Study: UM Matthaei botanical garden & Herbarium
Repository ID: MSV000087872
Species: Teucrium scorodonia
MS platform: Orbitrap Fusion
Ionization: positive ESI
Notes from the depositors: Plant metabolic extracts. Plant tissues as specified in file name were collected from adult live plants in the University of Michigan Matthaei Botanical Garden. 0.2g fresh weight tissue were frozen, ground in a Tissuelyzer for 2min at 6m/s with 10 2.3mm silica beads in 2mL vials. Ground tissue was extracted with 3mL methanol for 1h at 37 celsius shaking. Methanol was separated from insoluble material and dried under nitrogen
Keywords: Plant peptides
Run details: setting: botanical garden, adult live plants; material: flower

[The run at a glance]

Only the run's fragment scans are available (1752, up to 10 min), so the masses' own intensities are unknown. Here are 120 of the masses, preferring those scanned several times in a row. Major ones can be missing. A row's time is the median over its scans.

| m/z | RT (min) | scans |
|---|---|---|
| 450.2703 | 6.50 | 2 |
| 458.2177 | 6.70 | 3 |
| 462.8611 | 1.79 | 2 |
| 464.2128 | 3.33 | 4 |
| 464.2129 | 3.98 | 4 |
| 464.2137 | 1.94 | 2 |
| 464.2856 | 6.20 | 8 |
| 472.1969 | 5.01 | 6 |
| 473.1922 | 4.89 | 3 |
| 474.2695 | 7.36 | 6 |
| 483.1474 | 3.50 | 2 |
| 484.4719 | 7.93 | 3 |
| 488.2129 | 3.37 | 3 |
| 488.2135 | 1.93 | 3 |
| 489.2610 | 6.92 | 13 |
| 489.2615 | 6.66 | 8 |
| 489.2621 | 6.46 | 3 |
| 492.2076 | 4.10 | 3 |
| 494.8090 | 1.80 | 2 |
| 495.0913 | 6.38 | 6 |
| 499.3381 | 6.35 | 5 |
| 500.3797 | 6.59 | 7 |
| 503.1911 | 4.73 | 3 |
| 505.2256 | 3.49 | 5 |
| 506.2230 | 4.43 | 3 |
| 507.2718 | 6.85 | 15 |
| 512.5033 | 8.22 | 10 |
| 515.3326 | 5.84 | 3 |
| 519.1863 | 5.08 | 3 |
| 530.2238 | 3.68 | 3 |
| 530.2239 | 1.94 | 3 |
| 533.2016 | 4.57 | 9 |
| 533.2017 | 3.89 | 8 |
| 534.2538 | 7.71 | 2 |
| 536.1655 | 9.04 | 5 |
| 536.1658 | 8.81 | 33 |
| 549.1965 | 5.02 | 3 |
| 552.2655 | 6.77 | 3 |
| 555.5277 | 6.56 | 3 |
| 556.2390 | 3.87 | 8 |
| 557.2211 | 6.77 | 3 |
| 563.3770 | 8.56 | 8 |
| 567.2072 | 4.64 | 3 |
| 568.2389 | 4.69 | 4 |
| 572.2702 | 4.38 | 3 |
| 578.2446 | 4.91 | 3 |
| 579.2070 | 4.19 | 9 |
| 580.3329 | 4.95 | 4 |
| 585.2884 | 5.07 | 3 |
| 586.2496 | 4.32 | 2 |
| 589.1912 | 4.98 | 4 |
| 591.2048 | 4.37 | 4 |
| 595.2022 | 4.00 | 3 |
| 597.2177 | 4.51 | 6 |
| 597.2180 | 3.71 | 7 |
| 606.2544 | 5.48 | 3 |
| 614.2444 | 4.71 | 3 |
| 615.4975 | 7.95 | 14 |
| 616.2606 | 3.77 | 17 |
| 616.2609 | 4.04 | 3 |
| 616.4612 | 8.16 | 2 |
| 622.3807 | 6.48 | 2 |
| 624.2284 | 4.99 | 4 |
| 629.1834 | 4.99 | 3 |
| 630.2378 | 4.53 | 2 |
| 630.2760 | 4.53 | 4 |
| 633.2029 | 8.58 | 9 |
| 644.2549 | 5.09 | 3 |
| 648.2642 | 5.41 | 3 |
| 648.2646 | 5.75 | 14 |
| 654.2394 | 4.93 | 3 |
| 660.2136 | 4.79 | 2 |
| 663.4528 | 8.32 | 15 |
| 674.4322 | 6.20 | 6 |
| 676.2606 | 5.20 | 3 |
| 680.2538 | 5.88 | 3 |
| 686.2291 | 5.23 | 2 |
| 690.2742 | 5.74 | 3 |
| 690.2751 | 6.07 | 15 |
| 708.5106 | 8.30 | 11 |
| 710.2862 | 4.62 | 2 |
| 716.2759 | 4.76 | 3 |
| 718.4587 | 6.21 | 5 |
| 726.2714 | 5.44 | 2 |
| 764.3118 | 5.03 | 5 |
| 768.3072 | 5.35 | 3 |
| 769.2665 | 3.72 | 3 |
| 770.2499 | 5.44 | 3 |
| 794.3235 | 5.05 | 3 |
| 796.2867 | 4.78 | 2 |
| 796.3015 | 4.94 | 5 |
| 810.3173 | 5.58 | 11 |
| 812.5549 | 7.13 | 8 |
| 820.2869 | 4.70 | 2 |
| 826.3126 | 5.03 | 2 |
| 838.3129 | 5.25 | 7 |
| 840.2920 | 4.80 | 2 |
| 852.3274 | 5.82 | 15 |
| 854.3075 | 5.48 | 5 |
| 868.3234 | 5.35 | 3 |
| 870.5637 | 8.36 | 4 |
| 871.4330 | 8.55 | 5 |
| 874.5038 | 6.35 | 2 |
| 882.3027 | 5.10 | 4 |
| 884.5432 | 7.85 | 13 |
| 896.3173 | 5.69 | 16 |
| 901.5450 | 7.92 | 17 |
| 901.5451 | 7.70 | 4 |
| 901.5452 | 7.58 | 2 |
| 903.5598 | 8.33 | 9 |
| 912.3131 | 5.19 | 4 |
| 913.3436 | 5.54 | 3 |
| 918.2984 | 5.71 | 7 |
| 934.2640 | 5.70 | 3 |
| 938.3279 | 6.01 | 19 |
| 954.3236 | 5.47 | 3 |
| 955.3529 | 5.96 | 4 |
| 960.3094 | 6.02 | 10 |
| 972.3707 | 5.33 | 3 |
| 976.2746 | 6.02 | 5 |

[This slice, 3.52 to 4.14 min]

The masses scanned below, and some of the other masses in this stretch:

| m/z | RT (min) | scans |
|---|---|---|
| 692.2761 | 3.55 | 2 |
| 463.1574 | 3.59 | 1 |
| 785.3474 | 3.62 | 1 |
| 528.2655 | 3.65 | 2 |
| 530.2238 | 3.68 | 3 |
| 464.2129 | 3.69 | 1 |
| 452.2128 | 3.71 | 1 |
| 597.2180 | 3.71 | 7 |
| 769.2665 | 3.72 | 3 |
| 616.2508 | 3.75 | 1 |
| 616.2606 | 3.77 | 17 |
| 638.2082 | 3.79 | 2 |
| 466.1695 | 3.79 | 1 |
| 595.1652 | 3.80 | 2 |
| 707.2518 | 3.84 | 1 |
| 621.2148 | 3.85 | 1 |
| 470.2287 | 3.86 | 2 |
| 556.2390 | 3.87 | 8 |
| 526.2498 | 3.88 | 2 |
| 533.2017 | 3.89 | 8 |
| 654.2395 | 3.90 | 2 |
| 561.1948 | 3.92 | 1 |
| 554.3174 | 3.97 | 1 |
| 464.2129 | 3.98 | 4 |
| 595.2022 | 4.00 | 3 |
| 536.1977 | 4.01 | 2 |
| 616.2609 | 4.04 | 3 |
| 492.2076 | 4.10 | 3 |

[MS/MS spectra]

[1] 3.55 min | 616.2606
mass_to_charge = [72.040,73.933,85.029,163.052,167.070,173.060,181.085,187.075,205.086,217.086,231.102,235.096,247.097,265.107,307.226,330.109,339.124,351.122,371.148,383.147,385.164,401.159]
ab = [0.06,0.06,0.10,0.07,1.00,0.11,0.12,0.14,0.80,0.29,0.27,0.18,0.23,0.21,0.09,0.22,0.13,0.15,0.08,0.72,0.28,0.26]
C28H42NO14+; most likely C28H38O14 as [M+NH4]+. No structure assigned.

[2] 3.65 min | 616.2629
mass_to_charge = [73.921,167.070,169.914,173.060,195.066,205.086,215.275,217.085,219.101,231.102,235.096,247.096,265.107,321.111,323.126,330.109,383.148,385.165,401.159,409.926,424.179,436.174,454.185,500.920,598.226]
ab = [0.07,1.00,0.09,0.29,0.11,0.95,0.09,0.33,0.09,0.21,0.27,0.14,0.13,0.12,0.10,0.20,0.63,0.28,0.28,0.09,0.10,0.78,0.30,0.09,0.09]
Peaks explained: 205.086 C12H13O3+, 167.070 C9H11O3+. Composition C28H42NO14+; not identified further. Likely class: Lignan glycosides.

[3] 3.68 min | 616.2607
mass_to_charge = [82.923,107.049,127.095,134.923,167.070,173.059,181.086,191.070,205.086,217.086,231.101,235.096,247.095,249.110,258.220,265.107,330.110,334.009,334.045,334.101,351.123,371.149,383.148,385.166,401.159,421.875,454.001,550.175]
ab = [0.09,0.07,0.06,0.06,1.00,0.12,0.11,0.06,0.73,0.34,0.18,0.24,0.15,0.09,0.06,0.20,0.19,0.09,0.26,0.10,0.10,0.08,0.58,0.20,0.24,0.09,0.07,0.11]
C28H42NO14+; most likely C28H38O14 as [M+NH4]+. No structure assigned. Likely class: Lignan glycosides.

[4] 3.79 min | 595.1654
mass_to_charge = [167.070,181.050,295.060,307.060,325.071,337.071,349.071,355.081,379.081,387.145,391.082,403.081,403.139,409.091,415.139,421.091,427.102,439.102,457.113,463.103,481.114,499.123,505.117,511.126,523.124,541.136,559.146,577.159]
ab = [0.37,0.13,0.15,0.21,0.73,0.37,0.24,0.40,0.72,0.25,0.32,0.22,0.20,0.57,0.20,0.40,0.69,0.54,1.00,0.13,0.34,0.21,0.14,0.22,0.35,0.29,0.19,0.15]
Assigned product ions: 457.113 C23H21O10+, 325.071 C18H13O6+. [M+H]+ of C27H30O15. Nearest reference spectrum Vicenin 2, O=c1cc(-c2ccc(O)cc2)oc2c(C3OC(CO)C(O)C(O)C3O)c(O)c(C3OC(CO)C(O)C(O)C3O)c(O)c12; the fit is partial, so an isomer is as likely. Could also be 5,7-dihydroxy-3-(4-hydroxyphenyl)-6,8-bis[3,4,5-trihydroxy-6-(hydroxymethyl)oxan-2-yl]chromen-4-one (O=c1c(-c2ccc(O)cc2)coc2c(C3OC(CO)C(O)C(O)C3O)c(O)c(C3OC(CO)C(O)C(O)C3O)c(O)c12). (Flavonoids)

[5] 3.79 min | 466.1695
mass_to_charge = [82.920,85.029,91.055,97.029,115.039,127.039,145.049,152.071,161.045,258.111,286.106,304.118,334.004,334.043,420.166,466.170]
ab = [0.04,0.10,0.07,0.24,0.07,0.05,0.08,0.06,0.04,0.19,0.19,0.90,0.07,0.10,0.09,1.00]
Peaks explained: 420.166 C21H26NO8+, 304.118 C16H18NO5+, 286.106 C16H16NO4+, 145.049 C6H9O4+, 97.029 C5H5O2+, 85.029 C4H5O2+. Composition C22H28NO10+; not identified further.

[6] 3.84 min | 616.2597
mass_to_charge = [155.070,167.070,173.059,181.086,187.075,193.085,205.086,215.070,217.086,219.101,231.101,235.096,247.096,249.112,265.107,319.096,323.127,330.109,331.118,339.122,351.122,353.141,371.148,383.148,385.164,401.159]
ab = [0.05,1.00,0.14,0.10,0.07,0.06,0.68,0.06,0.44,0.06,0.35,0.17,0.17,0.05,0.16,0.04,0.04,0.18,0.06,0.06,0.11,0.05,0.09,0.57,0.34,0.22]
Assigned product ions: 217.086 C13H13O3+, 205.086 C12H13O3+, 167.070 C9H11O3+. C28H42NO14+; most likely C28H38O14 as [M+NH4]+. No structure assigned. Likely class: Lignan glycosides.

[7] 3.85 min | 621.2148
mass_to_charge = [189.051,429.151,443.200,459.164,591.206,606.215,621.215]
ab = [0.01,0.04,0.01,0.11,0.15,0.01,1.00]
This mass peaks at the same time as that of scan 1, and the two masses fit one molecule, C28H38O14, as [M+NH4]+ there and [M+Na]+ here. The ion is then C28H38NaO14+.
Possible structures for C28H38O14 [M+Na]+ (probability):
COc1cc(C2OCC(O)(Cc3cc(OC)c(OC4OC(CO)C(O)C(O)C4O)c(OC)c3)C2CO)cc(OC)c1O (in silico), p=0.08
COc1cc(C2OC(c3cc(OC)c(OC4OC(CO)C(O)C(O)C4O)c(OC)c3)C(CO)C2CO)cc(OC)c1O, p=0.08
not listed, p=0.84

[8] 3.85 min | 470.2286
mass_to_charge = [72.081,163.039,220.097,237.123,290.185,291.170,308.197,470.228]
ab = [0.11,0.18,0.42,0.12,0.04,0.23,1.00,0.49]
Fragments: 308.197 C16H26N3O3+, 291.170 C16H23N2O3+, 237.123 C12H17N2O3+, 220.097 C12H14NO3+, 163.039 C9H7O3+, 72.081 C4H10N+. Tentatively NCCCN(CCCCNC(=O)C=Cc1ccc(O)c(O)c1)C(=O)C=Cc1ccc(O)c(O)c1 or a related isomer (C25H31N3O6, [M+H]+).

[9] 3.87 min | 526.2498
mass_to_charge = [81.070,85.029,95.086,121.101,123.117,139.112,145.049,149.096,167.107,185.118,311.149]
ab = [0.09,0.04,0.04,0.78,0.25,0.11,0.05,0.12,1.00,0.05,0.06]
Tentatively CC(=CCOC1OC(CO)C(O)C(O)C1O)CCC=C(C)C(=O)OC1OC(CO)C(O)C(O)C1O or a related isomer (C22H36O13, [M+NH4]+).
Possible structures for C22H36O13 [M+NH4]+ (probability):
CC(=CCOC1OC(CO)C(O)C(O)C1O)CCC=C(C)C(=O)OC1OC(CO)C(O)C(O)C1O, p=0.20
6-O-Oleuropeoylsucrose, CC(C)(O)C1CC=C(C(=O)OCC2OC(OC3(CO)OC(CO)C(O)C3O)C(O)C(O)C2O)CC1, p=0.03
not listed, p=0.77

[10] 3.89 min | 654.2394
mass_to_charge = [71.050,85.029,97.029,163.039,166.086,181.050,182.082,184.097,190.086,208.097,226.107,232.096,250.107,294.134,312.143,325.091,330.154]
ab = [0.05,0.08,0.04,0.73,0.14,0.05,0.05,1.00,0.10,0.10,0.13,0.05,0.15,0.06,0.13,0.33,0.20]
C30H40NO15+; most likely C30H39NO15 as [M+H]+. No structure assigned. Likely class: Cinnamic acids and derivatives.

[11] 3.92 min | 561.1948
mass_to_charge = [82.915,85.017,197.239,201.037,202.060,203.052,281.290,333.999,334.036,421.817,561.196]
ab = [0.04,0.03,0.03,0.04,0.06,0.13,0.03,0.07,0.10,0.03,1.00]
Peaks explained: 203.052 C6H12NaO6+, 201.037 C6H10NaO6+. Best ion formula, uncertain: C26H34NaO12+.

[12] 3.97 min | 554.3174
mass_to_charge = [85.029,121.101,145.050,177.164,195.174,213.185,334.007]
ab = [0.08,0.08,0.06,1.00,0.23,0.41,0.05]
Assigned ions: 213.185 C13H25O2+, 195.174 C13H23O+, 177.164 C13H21+, 145.050 C6H9O4+, 121.101 C9H13+, 85.029 C4H5O2+. C25H48NO12+; most likely C25H44O12 as [M+NH4]+. No structure assigned.

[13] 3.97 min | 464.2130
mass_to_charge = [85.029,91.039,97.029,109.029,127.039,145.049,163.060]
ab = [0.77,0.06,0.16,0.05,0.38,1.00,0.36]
Fragments: 145.049 C6H9O4+, 85.029 C4H5O2+. C20H34NO11+; most likely C20H30O11 as [M+NH4]+. No structure assigned. Likely class: Organooxygen compounds.
Possible structures for C20H30O11 [M+NH4]+ (probability):
OCC1OC(OCC2OC(OCCc3ccccc3)C(O)C(O)C2O)C(O)C(O)C1O, p=0.13
Phenethyl sophoroside, OCC1OC(OC2C(OCCc3ccccc3)OC(CO)C(O)C2O)C(O)C(O)C1O, p=0.07
not listed, p=0.80

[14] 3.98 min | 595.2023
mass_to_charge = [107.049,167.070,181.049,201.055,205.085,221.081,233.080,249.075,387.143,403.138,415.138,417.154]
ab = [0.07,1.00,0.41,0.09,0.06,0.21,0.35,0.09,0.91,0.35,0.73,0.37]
Fragments: 387.143 C21H23O7+, 167.070 C9H11O3+. Tentatively COc1cc(C2OCC3(O)C(c4cc(OC)c(OC5OC(CO)C(O)C(O)C5O)c(OC)c4)OCC23O)cc(OC)c1O or a related isomer (C28H36O15, [M+H-H2O]+). Likely class: Lignan glycosides.

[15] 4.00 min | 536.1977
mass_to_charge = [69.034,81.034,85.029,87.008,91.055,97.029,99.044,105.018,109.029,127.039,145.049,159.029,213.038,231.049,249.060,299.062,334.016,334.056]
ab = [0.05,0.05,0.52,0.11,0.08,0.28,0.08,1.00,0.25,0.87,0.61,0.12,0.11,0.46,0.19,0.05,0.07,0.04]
C22H34NO14+; most likely C22H30O14 as [M+NH4]+. No structure assigned.

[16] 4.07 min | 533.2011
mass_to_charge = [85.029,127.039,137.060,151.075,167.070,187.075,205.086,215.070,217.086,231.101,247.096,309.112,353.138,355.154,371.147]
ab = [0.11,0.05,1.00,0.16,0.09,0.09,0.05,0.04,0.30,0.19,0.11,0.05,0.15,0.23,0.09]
Fragments: 355.154 C21H23O5+, 353.138 C21H21O5+, 231.101 C14H15O3+, 217.086 C13H13O3+, 151.075 C9H11O2+, 137.060 C8H9O2+. Composition C27H33O11+; not identified further.

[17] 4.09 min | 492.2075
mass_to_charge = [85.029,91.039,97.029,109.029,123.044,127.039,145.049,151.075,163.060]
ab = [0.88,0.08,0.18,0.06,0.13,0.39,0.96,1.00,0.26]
Assigned ions: 163.060 C6H11O5+, 151.075 C9H11O2+, 145.049 C6H9O4+, 127.039 C6H7O3+, 97.029 C5H5O2+, 85.029 C4H5O2+. Likely C=CCc1ccc(OC2OC(COC3OC(CO)C(O)C(O)C3O)C(O)C(O)C2O)c(O)c1 or a close isomer (C21H30O12, [M+NH4]+). Likely class: Organooxygen compounds.

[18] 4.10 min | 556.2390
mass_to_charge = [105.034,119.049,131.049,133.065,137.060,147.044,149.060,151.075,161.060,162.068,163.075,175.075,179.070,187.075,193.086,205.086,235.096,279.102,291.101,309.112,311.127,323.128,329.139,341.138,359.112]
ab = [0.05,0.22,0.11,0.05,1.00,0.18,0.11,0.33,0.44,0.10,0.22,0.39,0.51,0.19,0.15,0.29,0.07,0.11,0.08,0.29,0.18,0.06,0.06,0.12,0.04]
Peaks explained: 205.086 C12H13O3+, 179.070 C10H11O3+, 175.075 C11H11O2+, 161.060 C10H9O2+, 151.075 C9H11O2+, 137.060 C8H9O2+. Tentatively COc1cc(C(OC2OC(CO)C(O)C(O)C2O)C(CO)Oc2ccc(C=CCO)cc2OC)ccc1O or a related isomer (C26H34O12, [M+NH4]+).

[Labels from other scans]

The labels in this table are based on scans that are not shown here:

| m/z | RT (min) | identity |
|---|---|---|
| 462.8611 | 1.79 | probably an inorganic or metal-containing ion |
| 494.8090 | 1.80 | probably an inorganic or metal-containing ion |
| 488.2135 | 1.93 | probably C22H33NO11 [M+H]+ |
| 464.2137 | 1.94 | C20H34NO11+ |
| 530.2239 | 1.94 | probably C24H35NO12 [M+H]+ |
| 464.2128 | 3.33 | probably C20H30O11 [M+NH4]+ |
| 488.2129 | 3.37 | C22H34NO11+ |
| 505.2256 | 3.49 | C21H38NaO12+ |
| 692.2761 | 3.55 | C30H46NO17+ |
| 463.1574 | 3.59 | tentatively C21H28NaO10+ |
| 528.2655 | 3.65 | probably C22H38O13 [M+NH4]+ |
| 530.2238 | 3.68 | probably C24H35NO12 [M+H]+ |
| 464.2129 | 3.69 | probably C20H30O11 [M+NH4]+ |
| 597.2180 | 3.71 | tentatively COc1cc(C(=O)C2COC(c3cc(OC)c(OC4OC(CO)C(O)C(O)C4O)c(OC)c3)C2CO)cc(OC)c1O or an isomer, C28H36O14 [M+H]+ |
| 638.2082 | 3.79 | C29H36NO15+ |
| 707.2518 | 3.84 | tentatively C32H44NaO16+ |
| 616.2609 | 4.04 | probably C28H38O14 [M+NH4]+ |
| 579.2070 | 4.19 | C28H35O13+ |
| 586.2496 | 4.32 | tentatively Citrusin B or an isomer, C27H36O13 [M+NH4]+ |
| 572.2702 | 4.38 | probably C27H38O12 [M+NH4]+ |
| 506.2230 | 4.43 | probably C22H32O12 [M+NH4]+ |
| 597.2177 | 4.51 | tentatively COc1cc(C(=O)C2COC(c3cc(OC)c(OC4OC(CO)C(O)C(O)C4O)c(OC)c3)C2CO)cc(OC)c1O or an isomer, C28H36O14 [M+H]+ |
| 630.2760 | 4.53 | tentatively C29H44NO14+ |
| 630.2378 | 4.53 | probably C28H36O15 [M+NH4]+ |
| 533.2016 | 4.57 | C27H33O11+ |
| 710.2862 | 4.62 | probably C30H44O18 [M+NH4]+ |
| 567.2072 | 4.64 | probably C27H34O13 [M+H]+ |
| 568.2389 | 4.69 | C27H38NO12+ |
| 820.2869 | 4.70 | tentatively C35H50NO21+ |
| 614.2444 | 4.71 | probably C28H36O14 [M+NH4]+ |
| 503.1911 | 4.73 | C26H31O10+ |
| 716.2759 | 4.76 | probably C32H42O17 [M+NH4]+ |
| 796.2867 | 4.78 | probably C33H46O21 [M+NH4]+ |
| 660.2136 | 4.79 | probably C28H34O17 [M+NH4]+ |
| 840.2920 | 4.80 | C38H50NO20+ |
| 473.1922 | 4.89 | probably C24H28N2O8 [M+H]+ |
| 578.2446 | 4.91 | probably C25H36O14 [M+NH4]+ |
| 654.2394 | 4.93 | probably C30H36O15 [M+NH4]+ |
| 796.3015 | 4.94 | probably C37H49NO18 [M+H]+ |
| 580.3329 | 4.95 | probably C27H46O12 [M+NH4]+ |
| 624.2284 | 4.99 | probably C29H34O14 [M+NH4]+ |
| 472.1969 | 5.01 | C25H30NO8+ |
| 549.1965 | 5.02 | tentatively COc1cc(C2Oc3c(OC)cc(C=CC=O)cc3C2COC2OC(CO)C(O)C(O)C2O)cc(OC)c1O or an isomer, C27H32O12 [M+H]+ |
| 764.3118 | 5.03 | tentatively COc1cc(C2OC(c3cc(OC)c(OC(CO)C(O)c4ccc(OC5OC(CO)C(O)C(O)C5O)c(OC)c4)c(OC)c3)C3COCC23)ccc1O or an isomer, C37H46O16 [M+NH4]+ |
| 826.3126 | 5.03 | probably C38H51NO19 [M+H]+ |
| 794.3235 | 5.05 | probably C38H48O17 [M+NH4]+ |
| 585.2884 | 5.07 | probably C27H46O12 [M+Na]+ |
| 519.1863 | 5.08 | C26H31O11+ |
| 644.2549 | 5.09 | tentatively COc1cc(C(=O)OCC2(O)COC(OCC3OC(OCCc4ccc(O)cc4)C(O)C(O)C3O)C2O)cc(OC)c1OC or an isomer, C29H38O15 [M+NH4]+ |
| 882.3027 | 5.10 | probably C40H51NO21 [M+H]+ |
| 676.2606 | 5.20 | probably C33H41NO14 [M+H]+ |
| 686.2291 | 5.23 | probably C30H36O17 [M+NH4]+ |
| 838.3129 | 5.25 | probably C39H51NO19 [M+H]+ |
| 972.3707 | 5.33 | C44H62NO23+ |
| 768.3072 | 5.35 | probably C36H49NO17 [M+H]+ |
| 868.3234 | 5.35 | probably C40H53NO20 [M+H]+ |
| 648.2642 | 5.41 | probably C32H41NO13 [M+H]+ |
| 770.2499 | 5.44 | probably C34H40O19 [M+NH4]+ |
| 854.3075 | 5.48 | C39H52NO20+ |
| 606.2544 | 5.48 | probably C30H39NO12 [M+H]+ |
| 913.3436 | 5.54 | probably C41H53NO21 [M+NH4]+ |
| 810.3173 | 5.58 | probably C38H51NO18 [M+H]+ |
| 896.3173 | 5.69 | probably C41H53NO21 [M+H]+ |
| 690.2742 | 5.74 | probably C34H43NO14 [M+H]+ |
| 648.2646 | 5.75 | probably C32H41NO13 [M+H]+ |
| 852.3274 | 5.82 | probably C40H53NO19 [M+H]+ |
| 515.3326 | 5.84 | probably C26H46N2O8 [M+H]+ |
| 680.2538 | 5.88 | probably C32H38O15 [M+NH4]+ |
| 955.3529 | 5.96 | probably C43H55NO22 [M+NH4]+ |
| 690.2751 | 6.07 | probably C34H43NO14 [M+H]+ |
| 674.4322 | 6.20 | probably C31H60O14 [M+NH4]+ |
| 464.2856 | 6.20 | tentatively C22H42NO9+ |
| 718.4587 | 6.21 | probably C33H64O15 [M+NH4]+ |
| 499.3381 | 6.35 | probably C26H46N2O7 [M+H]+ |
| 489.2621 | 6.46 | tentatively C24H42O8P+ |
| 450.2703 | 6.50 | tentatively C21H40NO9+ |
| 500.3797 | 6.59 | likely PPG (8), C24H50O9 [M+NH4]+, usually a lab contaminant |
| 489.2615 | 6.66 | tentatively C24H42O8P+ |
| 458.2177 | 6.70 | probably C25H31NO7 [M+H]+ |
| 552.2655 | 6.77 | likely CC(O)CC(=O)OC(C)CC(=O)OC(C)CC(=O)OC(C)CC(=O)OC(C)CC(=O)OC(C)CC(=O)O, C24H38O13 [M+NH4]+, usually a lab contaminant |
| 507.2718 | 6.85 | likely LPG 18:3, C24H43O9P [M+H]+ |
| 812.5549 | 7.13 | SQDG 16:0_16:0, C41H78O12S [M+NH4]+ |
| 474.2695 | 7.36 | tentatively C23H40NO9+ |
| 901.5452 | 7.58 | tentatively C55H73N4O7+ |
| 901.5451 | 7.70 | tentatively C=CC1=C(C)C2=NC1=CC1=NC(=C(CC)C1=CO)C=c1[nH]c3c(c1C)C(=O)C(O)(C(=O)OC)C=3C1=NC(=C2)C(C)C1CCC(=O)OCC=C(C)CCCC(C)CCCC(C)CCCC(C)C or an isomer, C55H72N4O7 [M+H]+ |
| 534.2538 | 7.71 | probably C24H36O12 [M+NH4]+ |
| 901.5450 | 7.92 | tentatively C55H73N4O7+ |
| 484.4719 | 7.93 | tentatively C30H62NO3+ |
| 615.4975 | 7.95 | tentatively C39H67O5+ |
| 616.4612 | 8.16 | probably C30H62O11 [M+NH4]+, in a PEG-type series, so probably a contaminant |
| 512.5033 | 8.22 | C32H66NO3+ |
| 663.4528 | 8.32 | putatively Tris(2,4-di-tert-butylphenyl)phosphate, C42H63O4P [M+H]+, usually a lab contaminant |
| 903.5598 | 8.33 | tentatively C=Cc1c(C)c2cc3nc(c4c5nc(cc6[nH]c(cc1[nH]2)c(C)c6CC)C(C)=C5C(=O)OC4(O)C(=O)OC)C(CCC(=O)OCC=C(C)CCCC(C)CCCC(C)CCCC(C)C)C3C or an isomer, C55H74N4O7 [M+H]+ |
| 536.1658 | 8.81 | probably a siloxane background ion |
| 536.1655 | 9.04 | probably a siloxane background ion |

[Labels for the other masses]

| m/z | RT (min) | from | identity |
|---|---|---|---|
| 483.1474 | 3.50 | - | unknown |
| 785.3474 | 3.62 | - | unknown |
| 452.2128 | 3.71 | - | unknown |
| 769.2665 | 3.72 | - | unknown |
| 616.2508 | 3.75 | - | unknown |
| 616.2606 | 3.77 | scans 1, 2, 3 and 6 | probably C28H38O14 [M+NH4]+ |
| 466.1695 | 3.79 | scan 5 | C22H28NO10+ |
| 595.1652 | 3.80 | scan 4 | tentatively Vicenin 2 or an isomer, C27H30O15 [M+H]+ |
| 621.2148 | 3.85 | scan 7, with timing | probably [M+Na]+ of the molecule that gives 616.2606 (C28H38O14) |
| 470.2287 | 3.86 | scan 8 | tentatively NCCCN(CCCCNC(=O)C=Cc1ccc(O)c(O)c1)C(=O)C=Cc1ccc(O)c(O)c1 or an isomer, C25H31N3O6 [M+H]+ |
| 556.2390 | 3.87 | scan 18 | tentatively COc1cc(C(OC2OC(CO)C(O)C(O)C2O)C(CO)Oc2ccc(C=CCO)cc2OC)ccc1O or an isomer, C26H34O12 [M+NH4]+ |
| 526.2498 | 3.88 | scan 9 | tentatively CC(=CCOC1OC(CO)C(O)C(O)C1O)CCC=C(C)C(=O)OC1OC(CO)C(O)C(O)C1O or an isomer, C22H36O13 [M+NH4]+ |
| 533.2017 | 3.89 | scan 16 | C27H33O11+ |
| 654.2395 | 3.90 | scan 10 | probably C30H39NO15 [M+H]+ |
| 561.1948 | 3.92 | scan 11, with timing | probably [M+Na]+ of the molecule that gives 556.2390 (C26H34O12) |
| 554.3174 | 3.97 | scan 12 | probably C25H44O12 [M+NH4]+ |
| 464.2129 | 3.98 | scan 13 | probably C20H30O11 [M+NH4]+ |
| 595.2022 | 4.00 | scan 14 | tentatively COc1cc(C2OCC3(O)C(c4cc(OC)c(OC5OC(CO)C(O)C(O)C5O)c(OC)c4)OCC23O)cc(OC)c1O or an isomer, C28H36O15 [M+H-H2O]+ |
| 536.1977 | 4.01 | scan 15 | probably C22H30O14 [M+NH4]+ |
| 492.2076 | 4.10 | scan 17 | likely C=CCc1ccc(OC2OC(COC3OC(CO)C(O)C(O)C3O)C(O)C(O)C2O)c(O)c1 or an isomer, C21H30O12 [M+NH4]+ |
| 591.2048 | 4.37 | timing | probably [M+Na]+ of the molecule that gives 586.2496 (tentatively Citrusin B or an isomer) |
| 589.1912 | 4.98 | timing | probably [M+H-H2O]+ of the molecule that gives 624.2284 (C29H34O14) |
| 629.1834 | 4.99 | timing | probably [M+Na]+ of the molecule that gives 624.2284 (C29H34O14) |
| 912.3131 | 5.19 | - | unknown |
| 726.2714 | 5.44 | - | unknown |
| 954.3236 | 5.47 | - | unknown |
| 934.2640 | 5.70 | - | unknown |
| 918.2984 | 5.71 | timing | probably [M+Na]+ of the molecule that gives 896.3173 (C41H53NO21) |
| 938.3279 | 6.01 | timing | probably [M+H]+ of the molecule that gives 955.3529 (C43H55NO22) |
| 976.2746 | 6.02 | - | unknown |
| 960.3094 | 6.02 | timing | probably [M+Na]+ of the molecule that gives 955.3529 (C43H55NO22) |
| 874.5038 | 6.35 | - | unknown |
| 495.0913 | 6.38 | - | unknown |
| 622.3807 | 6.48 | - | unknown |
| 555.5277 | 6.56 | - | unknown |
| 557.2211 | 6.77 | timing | probably [M+Na]+ of the molecule that gives 552.2655 (C24H38O13), usually a lab contaminant |
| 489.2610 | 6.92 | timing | probably [M+H-H2O]+ of the molecule that gives 507.2718 (likely LPG 18:3) |
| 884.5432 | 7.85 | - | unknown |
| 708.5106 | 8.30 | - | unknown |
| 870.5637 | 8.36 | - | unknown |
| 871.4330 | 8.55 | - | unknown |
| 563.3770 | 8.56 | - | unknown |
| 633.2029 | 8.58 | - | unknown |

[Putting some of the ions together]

- At 3.77 min, 2 masses probably come from one molecule, C28H38O14: 616.2606 [M+NH4]+ and 621.2148 [M+Na]+.
- At 3.87 min, 2 masses probably come from one molecule, tentatively COc1cc(C(OC2OC(CO)C(O)C(O)C2O)C(CO)Oc2ccc(C=CCO)cc2OC)ccc1O or an isomer (C26H34O12): 556.2390 [M+NH4]+ and 561.1948 [M+Na]+.
- At 4.32 min, 2 masses probably come from one molecule, tentatively Citrusin B or an isomer (C27H36O13): 586.2496 [M+NH4]+ and 591.2048 [M+Na]+.
- At 4.99 min, 3 masses probably come from one molecule, C29H34O14: 624.2284 [M+NH4]+, 629.1834 [M+Na]+ and 589.1912 [M+H-H2O]+.
- At 5.69 min, 2 masses probably come from one molecule, C41H53NO21: 896.3173 [M+H]+ and 918.2984 [M+Na]+.
- At 5.96 min, 3 masses probably come from one molecule, C43H55NO22: 955.3529 [M+NH4]+, 938.3279 [M+H]+ and 960.3094 [M+Na]+.
- At 6.77 min, 2 masses probably come from one molecule, likely CC(O)CC(=O)OC(C)CC(=O)OC(C)CC(=O)OC(C)CC(=O)OC(C)CC(=O)OC(C)CC(=O)O (C24H38O13), usually a lab contaminant: 552.2655 [M+NH4]+ and 557.2211 [M+Na]+.
- At 6.85 min, 2 masses probably come from one molecule, likely LPG 18:3 (C24H43O9P): 507.2718 [M+H]+ and 489.2610 [M+H-H2O]+.